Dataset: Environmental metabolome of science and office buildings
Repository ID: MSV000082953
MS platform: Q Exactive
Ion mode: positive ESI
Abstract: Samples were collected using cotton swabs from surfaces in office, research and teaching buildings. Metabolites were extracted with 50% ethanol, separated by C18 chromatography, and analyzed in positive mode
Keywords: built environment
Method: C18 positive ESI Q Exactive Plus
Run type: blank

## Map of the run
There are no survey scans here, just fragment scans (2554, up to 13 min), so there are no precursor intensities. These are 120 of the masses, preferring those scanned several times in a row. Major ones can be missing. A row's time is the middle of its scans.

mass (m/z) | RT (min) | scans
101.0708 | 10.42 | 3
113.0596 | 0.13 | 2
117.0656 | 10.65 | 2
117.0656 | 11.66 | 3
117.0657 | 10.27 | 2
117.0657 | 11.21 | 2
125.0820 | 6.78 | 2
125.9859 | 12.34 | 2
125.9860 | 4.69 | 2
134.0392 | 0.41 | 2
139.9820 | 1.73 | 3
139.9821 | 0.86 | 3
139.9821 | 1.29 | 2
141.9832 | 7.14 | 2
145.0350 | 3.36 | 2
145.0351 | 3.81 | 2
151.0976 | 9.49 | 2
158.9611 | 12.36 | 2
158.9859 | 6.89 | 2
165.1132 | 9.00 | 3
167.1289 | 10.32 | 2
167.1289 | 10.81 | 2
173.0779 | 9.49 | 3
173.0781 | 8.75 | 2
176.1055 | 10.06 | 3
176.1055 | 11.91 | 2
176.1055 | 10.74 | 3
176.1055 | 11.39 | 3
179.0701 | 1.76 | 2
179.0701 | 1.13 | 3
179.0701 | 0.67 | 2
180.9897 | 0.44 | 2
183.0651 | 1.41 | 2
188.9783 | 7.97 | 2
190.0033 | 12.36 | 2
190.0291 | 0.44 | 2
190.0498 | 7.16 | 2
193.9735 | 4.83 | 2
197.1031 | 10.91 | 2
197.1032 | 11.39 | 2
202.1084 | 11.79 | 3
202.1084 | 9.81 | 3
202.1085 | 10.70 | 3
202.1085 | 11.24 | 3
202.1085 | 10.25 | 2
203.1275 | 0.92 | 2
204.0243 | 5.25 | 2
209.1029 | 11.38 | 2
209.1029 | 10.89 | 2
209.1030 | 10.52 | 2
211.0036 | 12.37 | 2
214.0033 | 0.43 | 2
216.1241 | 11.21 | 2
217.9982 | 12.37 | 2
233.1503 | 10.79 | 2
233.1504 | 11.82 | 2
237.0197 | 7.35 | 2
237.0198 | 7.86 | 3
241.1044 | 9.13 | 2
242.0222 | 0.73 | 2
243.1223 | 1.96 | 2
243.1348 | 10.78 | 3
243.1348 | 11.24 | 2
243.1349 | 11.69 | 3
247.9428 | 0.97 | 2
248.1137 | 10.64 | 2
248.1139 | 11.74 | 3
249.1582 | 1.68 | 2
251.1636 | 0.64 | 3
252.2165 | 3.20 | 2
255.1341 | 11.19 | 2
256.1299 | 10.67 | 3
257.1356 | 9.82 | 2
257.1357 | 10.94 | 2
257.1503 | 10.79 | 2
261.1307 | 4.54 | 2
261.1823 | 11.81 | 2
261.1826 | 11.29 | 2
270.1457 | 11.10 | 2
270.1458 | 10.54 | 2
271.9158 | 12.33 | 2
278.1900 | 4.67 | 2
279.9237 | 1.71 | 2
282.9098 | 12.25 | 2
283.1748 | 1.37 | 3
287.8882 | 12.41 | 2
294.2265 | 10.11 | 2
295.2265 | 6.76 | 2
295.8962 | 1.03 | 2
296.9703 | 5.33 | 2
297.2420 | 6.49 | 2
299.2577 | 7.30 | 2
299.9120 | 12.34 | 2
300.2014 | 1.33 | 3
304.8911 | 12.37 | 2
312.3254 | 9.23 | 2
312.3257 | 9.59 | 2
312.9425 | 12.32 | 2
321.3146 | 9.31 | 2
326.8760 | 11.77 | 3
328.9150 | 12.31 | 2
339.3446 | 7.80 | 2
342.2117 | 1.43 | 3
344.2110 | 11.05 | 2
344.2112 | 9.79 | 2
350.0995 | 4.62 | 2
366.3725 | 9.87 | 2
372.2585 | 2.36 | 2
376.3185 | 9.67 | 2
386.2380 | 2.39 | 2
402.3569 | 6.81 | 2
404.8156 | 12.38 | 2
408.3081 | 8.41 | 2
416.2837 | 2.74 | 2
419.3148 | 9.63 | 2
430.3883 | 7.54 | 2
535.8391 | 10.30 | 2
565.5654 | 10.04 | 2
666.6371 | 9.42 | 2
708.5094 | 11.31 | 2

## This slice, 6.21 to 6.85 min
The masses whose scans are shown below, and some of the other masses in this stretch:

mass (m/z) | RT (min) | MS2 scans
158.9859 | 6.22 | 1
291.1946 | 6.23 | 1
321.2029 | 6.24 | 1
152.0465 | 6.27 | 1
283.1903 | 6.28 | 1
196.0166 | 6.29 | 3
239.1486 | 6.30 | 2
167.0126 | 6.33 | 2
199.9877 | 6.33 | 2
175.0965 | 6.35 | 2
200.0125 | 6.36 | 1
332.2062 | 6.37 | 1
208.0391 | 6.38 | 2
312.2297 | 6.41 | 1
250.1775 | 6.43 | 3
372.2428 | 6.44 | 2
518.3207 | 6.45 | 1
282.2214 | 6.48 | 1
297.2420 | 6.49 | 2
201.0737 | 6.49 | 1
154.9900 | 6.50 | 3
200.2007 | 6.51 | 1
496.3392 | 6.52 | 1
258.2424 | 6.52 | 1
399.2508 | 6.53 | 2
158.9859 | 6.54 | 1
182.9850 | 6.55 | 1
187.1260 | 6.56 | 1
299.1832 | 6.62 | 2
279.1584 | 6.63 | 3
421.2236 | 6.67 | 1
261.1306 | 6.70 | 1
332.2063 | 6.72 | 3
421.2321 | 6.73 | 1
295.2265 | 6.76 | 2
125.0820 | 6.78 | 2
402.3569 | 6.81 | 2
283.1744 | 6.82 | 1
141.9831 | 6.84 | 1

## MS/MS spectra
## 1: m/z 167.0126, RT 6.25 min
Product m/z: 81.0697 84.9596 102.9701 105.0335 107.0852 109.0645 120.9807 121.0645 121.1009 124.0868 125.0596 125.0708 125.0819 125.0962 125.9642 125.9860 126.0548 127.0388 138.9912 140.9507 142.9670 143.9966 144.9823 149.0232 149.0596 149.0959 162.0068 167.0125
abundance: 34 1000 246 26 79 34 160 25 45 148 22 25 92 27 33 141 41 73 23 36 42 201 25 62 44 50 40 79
Likely inorganic or metal-containing ion.

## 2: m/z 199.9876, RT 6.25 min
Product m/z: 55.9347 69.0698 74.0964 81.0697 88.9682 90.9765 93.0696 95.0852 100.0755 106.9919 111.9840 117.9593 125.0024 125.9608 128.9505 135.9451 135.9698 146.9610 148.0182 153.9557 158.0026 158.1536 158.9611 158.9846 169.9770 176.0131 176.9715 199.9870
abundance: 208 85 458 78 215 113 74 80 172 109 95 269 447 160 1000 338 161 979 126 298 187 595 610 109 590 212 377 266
Probably not a sample metabolite as such: iron adduct ion, FeC5H8N2O3+.

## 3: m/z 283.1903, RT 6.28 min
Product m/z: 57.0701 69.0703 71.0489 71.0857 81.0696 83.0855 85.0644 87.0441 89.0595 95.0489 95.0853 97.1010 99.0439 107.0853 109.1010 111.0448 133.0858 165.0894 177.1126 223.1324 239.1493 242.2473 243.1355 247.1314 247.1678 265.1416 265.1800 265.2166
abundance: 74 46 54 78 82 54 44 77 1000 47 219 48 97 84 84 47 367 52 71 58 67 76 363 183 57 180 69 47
Likely formula C16H26O4 ([M+H]+, ion C16H27O4+).
Assigned peaks:
  265.1800: C16H25O3+ (loss of H2O)
  223.1324: C13H19O3+ (loss of C3H8O)
  111.0448: C6H7O2+
  109.1010: C8H13+
  107.0853: C8H11+
  99.0439: C5H7O2+
  97.1010: C7H13+
  95.0853: C7H11+
  95.0489: C6H7O+
  87.0441: C4H7O2+
  85.0644: C5H9O+
  83.0855: C6H11+
  81.0696: C6H9+
  71.0857: C5H11+
  71.0489: C4H7O+
  69.0703: C5H9+
  57.0701: C4H9+

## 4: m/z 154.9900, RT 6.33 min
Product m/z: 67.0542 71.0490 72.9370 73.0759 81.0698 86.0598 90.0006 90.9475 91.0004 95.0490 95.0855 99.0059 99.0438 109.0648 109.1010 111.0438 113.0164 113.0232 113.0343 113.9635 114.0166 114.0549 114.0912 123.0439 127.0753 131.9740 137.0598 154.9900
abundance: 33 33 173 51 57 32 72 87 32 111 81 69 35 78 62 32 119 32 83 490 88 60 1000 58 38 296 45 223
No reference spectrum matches. Formula: undetermined.

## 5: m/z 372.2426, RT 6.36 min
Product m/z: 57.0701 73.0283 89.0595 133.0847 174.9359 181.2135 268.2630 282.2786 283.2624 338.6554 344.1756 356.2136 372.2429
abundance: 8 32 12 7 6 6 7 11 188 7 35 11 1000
Tentative composition C25H30N3+.

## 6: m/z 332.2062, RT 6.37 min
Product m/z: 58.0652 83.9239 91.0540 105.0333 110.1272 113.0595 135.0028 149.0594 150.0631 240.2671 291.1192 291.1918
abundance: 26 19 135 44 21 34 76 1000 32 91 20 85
Tentative composition C16H30NO6+. This spectrum alone may not be enough to confirm it.
Assigned peaks:
  149.0594: C9H9O2+
  105.0333: C7H5O+
  91.0540: C7H7+

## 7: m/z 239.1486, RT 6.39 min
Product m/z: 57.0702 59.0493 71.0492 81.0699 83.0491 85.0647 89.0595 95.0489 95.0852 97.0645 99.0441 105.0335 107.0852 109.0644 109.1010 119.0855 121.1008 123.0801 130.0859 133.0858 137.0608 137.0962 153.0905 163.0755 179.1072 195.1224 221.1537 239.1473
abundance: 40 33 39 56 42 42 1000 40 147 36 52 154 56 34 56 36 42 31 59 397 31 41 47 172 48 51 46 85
Tentatively pentaethylene glycol, OCCOCCOCCOCCOCCO or a related isomer (C10H22O6, [M+H]+).
Assigned peaks:
  239.1473: C10H23O6+ (precursor)
  195.1224: C8H19O5+ (loss of C2H4O)
  153.0905: C9H13O2+
  137.0962: C9H13O+
  133.0858: C6H13O3+
  121.1008: C9H13+
  109.1010: C8H13+
  107.0852: C8H11+
  105.0335: C7H5O+
  99.0441: C5H7O2+
  95.0852: C7H11+
  95.0489: C6H7O+
  89.0595: C4H9O2+
  85.0647: C5H9O+
  83.0491: C5H7O+
  81.0699: C6H9+
  57.0702: C4H9+
Chance of each structure for C10H22O6 [M+H]+:
  0.30 pentaethylene glycol, OCCOCCOCCOCCOCCO
  0.70 something else

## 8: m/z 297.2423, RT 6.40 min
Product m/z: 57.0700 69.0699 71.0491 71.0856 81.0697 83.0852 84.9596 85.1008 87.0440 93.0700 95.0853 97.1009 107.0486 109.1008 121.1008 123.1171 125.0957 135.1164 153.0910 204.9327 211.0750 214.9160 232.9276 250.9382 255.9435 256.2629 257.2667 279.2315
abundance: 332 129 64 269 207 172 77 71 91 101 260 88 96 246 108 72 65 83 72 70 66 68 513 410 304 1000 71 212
The ion is C18H33O3+.

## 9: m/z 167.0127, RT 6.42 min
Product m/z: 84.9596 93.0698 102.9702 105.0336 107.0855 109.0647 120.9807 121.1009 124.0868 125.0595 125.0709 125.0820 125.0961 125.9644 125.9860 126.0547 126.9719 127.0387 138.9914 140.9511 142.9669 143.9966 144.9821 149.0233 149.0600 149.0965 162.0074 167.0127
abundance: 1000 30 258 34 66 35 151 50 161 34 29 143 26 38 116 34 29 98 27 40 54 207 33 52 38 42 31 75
Likely inorganic or metal-containing ion.

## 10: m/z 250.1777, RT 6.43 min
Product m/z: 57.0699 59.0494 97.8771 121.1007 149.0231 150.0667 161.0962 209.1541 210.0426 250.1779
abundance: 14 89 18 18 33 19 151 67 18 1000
The ion is C13H25NNaO2+. Another ion of the same compound would help confirm this.

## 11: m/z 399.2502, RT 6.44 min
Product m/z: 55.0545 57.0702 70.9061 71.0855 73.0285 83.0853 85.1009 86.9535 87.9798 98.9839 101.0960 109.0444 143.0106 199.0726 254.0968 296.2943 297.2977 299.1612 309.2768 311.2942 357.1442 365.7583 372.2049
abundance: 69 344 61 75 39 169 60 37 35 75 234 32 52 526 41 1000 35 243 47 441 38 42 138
The ion is C18H40O7P+.

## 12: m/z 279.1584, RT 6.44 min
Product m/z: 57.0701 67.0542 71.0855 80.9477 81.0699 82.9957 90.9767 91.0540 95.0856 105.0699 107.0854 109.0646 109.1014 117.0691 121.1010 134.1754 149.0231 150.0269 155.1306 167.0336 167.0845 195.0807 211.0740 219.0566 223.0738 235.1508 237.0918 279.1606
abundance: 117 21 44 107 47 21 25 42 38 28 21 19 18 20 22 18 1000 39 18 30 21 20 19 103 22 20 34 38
Tentatively Dibutyl phthalate, CCCCOC(=O)c1ccccc1C(=O)OCCCC or a related isomer (C16H22O4, [M+H]+). Class: Benzene and substituted derivatives.
Assigned peaks:
  279.1606: C16H23O4+ (precursor)
  149.0231: C8H5O3+
  91.0540: C7H7+
  81.0699: C6H9+
  71.0855: C5H11+
  57.0701: C4H9+

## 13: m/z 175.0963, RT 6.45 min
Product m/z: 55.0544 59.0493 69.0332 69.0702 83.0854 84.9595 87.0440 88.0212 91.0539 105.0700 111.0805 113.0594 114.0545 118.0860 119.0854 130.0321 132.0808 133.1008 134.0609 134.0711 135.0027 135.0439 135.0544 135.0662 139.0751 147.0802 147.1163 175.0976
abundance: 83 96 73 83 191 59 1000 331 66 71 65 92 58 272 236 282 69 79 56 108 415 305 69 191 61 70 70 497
Likely formula C8H14O4 ([M+H]+, ion C8H15O4+).

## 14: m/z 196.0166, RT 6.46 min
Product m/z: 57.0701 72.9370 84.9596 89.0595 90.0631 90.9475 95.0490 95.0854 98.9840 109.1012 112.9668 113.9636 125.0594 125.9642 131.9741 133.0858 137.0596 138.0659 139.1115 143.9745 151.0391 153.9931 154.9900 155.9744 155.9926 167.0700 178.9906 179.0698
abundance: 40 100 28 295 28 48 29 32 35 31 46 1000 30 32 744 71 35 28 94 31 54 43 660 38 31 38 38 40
Probably not a sample metabolite as such: iron adduct ion, FeC6H10N3O+.

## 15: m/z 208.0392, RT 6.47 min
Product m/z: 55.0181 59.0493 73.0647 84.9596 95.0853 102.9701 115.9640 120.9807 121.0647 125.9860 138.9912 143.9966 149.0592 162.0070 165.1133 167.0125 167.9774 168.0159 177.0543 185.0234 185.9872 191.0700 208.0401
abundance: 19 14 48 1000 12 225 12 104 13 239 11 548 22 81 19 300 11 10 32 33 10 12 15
Probably not a sample metabolite as such: calcium adduct ion, CaC7H10N3O2+.

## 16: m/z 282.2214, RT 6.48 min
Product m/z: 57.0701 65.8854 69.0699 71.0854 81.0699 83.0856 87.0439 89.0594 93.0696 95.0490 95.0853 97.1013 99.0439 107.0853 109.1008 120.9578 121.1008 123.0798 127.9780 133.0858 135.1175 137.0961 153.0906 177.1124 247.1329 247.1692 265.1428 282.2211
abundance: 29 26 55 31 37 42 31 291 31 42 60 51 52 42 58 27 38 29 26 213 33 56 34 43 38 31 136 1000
Tentative composition C20H28N+. This spectrum alone may not be enough to confirm it.

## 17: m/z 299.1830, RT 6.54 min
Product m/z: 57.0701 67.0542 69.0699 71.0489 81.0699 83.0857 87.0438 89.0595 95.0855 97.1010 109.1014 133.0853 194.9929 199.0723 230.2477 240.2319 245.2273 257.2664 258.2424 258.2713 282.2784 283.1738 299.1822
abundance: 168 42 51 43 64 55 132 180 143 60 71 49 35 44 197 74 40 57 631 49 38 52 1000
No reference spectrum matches. Formula: undetermined. Fragments with one fitting formula: 133.0853 C6H13O3+, 109.1014 C8H13+, 97.1010 C7H13+, 95.0855 C7H11+, 89.0595 C4H9O2+, 87.0438 C4H7O2+, 83.0857 C6H11+, 81.0699 C6H9+, 71.0489 C4H7O+, 69.0699 C5H9+, 67.0542 C5H7+, 57.0701 C4H9+.

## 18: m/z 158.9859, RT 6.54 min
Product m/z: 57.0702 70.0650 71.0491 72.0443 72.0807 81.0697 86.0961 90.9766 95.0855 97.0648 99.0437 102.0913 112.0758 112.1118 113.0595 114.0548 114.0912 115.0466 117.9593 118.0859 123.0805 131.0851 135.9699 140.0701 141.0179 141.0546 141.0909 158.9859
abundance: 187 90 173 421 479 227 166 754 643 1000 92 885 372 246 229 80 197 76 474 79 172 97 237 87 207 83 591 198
Likely inorganic or metal-containing ion. A better scan would help confirm this.

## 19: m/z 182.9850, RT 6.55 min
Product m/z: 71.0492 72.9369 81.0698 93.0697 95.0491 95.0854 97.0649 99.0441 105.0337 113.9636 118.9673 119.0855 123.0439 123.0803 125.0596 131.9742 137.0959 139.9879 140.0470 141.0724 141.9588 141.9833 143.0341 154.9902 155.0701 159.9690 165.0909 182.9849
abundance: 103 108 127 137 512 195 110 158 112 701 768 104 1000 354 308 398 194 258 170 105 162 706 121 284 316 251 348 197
Likely inorganic or metal-containing ion. A better scan would help confirm this.

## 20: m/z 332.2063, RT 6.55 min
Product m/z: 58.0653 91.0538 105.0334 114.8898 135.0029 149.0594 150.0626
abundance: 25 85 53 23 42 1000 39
Tentative composition C16H30NO6+. This spectrum alone may not be enough to confirm it.
Assigned peaks:
  149.0594: C9H9O2+
  105.0334: C7H5O+
  91.0538: C7H7+

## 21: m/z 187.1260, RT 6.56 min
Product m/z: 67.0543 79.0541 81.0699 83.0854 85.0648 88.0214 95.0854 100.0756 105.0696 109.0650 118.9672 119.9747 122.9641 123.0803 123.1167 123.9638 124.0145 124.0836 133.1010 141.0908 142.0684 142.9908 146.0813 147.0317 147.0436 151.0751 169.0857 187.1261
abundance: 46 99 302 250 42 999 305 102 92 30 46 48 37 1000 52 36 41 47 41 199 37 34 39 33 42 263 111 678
Tentative composition C9H19N2S+.
Assigned peaks:
  187.1261: C9H19N2S+ (precursor)
  123.1167: C9H15+ (loss of H4N2S)
  95.0854: C7H11+ (loss of C2H8N2S)
  88.0214: C3H6NS+ (loss of C6H13N)
  83.0854: C6H11+
  81.0699: C6H9+
  79.0541: C6H7+
  67.0543: C5H7+
Chance of each structure for C9H18N2S [M+H]+:
  0.37 3-cyclohexyl-1,1-dimethylthiourea, CN(C)C(=S)NC1CCCCC1
  0.63 something else

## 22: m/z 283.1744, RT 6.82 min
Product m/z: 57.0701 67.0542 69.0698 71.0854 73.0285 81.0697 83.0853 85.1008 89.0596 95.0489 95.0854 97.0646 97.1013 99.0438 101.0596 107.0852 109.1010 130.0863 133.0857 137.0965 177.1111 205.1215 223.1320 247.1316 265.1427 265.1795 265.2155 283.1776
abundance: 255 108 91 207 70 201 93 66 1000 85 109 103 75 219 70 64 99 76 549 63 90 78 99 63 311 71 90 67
[M+H]+ of C12H26O7; best candidate, uncertain: Hexaethylene glycol, OCCOCCOCCOCCOCCOCCO.
Assigned peaks:
  283.1776: C12H27O7+ (precursor)
  177.1111: C8H17O4+
  137.0965: C9H13O+
  133.0857: C6H13O3+
  109.1010: C8H13+
  107.0852: C8H11+
  101.0596: C5H9O2+
  99.0438: C5H7O2+
  97.1013: C7H13+
  97.0646: C6H9O+
  95.0854: C7H11+
  95.0489: C6H7O+
  89.0596: C4H9O2+
  85.1008: C6H13+
  83.0853: C6H11+
  81.0697: C6H9+
  73.0285: C3H5O2+
  71.0854: C5H11+
  69.0698: C5H9+
  67.0542: C5H7+
  57.0701: C4H9+
Chance of each structure for C12H26O7 [M+H]+:
  0.58 Hexaethylene glycol, OCCOCCOCCOCCOCCOCCO
  0.42 something else

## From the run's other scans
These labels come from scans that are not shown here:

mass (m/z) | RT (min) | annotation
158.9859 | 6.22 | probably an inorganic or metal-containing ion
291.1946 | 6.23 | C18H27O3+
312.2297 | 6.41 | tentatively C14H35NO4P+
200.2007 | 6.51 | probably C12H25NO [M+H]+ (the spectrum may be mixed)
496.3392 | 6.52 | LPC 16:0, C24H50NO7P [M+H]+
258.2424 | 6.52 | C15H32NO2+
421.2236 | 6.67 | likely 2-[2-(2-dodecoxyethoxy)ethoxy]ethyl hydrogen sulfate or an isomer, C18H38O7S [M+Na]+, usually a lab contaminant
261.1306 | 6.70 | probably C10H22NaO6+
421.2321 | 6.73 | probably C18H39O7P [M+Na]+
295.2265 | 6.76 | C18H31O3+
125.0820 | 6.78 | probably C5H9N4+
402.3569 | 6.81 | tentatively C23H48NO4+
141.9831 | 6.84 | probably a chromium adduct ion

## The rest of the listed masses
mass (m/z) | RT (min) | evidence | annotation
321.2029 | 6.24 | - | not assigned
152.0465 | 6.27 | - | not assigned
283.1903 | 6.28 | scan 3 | probably C16H26O4 [M+H]+
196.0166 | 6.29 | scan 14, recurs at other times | probably an iron adduct ion (perhaps background, or a peak's tail)
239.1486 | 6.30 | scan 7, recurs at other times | tentatively pentaethylene glycol or an isomer, C10H22O6 [M+H]+, usually a lab contaminant (perhaps background, or a peak's tail)
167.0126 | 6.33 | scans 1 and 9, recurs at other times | probably an inorganic or metal-containing ion (perhaps background, or a peak's tail)
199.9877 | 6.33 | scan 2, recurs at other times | probably an iron adduct ion (perhaps background, or a peak's tail)
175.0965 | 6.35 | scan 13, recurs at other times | probably C8H14O4 [M+H]+ (perhaps background, or a peak's tail)
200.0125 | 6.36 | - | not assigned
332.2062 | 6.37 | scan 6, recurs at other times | tentatively C16H30NO6+ (perhaps background, or a peak's tail)
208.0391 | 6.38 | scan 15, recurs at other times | probably a calcium adduct ion (perhaps background, or a peak's tail)
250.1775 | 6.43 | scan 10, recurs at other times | probably C13H25NNaO2+ (perhaps background, or a peak's tail)
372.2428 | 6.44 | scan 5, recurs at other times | tentatively C25H30N3+ (perhaps background, or a peak's tail)
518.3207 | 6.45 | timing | probably [M+Na]+ of the molecule that gives 496.3392 (LPC 16:0)
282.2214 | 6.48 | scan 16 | tentatively C20H28N+
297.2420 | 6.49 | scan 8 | probably C18H33O3+
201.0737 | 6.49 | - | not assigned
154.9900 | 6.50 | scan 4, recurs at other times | not assigned (perhaps background, or a peak's tail)
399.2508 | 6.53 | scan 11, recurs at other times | probably C18H40O7P+ (perhaps background, or a peak's tail)
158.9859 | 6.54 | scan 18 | probably an inorganic or metal-containing ion
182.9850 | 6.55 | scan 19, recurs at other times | probably an inorganic or metal-containing ion (perhaps background, or a peak's tail)
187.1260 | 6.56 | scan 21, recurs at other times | tentatively C9H19N2S+ (perhaps background, or a peak's tail)
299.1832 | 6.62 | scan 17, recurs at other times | not assigned (perhaps background, or a peak's tail)
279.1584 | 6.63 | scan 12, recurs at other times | tentatively Dibutyl phthalate or an isomer, C16H22O4 [M+H]+, usually a lab contaminant (perhaps background, or a peak's tail)
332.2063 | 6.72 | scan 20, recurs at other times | tentatively C16H30NO6+ (perhaps background, or a peak's tail)
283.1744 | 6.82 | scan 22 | tentatively Hexaethylene glycol, C12H26O7 [M+H]+, usually a lab contaminant

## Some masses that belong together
- At 6.52 min, 2 masses probably come from one molecule, LPC 16:0 (C24H50NO7P): 496.3392 [M+H]+ and 518.3207 [M+Na]+.